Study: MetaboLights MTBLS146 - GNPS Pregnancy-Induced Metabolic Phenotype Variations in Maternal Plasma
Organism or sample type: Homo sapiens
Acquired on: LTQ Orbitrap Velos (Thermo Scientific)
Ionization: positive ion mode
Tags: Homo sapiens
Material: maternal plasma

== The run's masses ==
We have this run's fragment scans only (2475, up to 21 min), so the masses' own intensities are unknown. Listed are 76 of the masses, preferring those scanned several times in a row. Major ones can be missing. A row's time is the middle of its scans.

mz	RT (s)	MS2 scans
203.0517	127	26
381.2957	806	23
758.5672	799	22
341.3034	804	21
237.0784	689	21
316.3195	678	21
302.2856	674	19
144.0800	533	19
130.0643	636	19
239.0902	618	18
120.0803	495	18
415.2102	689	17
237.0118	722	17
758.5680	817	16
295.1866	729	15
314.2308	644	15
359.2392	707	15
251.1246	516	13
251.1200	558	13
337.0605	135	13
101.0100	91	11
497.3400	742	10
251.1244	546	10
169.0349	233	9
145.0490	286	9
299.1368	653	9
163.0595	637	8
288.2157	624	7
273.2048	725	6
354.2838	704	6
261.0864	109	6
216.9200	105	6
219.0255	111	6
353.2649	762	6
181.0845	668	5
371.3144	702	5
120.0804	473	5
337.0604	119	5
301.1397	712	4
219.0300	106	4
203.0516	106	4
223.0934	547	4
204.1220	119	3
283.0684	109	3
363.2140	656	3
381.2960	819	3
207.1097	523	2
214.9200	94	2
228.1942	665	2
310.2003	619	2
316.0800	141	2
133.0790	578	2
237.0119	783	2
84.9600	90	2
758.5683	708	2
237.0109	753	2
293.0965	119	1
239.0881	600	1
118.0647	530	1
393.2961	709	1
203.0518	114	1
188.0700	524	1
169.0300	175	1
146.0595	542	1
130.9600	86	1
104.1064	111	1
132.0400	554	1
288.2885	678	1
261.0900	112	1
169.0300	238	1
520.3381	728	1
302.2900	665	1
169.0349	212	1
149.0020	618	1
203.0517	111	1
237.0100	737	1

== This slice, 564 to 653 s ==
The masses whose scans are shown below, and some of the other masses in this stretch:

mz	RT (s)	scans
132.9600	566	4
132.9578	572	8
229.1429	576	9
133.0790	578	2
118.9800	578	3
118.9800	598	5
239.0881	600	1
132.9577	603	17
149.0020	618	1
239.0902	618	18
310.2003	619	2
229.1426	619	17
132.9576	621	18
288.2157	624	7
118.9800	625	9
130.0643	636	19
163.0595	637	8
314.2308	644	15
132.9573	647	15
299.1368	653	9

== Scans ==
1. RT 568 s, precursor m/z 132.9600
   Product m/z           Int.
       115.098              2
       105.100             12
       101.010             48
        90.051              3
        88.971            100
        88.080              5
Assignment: Likely inorganic or metal-containing ion. This scan alone may not settle the call.

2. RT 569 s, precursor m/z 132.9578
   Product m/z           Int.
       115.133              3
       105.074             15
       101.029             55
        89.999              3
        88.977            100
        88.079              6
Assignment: Likely inorganic or metal-containing ion. This scan alone may not settle the call.

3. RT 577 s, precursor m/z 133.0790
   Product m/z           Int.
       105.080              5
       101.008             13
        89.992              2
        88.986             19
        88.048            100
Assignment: Ion formula probably C5H13N2S+. This scan alone may not settle the call. Much of the strong signal is not assigned to this ion.

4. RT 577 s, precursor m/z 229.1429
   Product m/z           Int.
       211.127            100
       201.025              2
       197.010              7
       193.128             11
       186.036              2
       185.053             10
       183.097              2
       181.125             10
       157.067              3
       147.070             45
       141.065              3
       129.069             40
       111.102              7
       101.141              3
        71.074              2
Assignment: Ion C12H21O4+, likely [M+H]+ of C12H20O4; structure open. Much of the strong signal is not assigned to this ion.

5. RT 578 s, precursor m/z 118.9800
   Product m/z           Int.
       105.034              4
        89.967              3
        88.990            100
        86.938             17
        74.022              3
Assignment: Likely inorganic or metal-containing ion. This scan alone may not settle the call.

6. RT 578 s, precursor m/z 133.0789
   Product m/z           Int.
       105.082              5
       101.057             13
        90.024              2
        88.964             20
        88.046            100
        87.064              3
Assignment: Ion formula probably C5H13N2S+. This scan alone may not settle the call. Much of the strong signal is not assigned to this ion.

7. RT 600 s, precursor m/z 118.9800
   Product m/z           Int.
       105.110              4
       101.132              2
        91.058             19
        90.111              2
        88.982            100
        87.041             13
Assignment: Likely inorganic or metal-containing ion. This scan alone may not settle the call.

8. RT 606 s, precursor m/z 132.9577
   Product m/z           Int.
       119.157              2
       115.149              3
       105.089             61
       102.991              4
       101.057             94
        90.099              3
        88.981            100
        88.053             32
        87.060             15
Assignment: Likely inorganic or metal-containing ion. This scan alone may not settle the call.

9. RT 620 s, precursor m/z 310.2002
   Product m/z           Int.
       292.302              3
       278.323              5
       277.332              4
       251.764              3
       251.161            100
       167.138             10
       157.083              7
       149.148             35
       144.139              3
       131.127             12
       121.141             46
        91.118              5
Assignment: Ion C15H29NNaO4+, likely [M+Na]+ of C15H29NO4; structure open. Likely class: Fatty Acyls. This ion alone may not settle the call.
Fragment ions: 157.083 C6H14NaO3+ | 251.161 C13H24NaO3+ loss of C2H5NO

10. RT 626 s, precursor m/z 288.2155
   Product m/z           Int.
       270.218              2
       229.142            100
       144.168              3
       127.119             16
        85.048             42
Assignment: The ion is C15H30NO4+. This scan alone may not settle the call.
Fragment ions: 229.142 C12H21O4+ loss of C3H9N

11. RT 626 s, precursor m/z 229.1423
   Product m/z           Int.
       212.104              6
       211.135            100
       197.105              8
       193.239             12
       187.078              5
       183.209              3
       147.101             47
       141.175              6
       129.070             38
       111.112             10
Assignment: Ion formula probably C12H21O4+. This scan alone may not settle the call.

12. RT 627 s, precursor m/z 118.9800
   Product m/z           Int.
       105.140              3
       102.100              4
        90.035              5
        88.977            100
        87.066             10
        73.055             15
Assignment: Likely inorganic or metal-containing ion. This scan alone may not settle the call.

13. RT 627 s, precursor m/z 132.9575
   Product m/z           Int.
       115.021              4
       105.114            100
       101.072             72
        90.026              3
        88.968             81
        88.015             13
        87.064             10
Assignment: Likely inorganic or metal-containing ion. This scan alone may not settle the call.

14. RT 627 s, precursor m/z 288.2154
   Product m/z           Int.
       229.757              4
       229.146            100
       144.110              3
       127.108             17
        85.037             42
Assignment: Ion formula probably C15H30NO4+. This scan alone may not settle the call. Much of the strong signal is not assigned to this ion.

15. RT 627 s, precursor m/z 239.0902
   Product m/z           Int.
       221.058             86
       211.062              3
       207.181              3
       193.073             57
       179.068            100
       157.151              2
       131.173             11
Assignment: Ion formula probably C12H15O5+. This scan alone may not settle the call. Much of the strong signal is not assigned to this ion.

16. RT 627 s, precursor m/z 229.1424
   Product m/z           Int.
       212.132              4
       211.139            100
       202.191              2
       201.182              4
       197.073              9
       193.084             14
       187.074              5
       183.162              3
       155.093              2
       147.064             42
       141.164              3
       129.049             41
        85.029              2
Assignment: The ion is C12H21O4+. This scan alone may not settle the call. Much of the strong signal is not assigned to this ion.

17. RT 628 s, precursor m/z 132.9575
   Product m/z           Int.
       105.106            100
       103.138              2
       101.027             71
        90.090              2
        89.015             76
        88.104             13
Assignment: Likely inorganic or metal-containing ion. This scan alone may not settle the call.

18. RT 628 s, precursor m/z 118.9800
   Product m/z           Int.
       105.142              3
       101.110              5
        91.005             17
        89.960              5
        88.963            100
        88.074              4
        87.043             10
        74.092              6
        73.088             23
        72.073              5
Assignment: Likely inorganic or metal-containing ion. This scan alone may not settle the call.

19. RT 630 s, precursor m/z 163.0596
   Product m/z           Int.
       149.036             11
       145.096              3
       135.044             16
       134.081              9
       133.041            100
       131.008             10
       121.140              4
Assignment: Ion formula probably C6H11O5+. This scan alone may not settle the call. Much of the strong signal is not assigned to this ion.

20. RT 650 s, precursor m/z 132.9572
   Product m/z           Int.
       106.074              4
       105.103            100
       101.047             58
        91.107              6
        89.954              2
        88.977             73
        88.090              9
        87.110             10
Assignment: Likely inorganic or metal-containing ion. This scan alone may not settle the call.

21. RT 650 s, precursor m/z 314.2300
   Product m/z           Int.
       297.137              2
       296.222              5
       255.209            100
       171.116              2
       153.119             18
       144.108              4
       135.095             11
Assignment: Ion formula probably C17H32NO4+. This scan alone may not settle the call. Much of the strong signal is not assigned to this ion.

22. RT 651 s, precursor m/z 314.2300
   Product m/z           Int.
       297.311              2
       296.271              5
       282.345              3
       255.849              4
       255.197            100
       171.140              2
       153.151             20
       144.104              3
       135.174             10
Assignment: Ion formula probably C17H32NO4+. This scan alone may not settle the call.
Fragment ions: 255.197 C15H27O3+ loss of C2H5NO

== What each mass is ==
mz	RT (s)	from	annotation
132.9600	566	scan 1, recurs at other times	probably an inorganic or metal-containing ion (perhaps background, or a peak's tail)
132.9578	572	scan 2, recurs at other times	probably an inorganic or metal-containing ion (perhaps background, or a peak's tail)
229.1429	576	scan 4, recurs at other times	probably C12H20O4 [M+H]+ (the spectrum may be mixed) (perhaps background, or a peak's tail)
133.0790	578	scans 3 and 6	tentatively C5H13N2S+ (the spectrum may be mixed)
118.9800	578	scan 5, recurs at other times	probably an inorganic or metal-containing ion (perhaps background, or a peak's tail)
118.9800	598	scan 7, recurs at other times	probably an inorganic or metal-containing ion (perhaps background, or a peak's tail)
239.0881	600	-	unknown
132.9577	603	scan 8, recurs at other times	probably an inorganic or metal-containing ion (perhaps background, or a peak's tail)
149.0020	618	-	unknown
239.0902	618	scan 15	tentatively C12H15O5+ (the spectrum may be mixed)
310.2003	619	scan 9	probably C15H29NO4 [M+Na]+
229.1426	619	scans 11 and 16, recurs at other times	tentatively C12H21O4+ (perhaps background, or a peak's tail)
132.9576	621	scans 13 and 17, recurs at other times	probably an inorganic or metal-containing ion (perhaps background, or a peak's tail)
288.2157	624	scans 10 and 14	probably C15H30NO4+
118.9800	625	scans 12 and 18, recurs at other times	probably an inorganic or metal-containing ion (perhaps background, or a peak's tail)
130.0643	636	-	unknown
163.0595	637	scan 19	tentatively C6H11O5+ (the spectrum may be mixed)
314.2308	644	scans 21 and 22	tentatively C17H32NO4+ (the spectrum may be mixed)
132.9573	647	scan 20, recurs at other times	probably an inorganic or metal-containing ion (perhaps background, or a peak's tail)
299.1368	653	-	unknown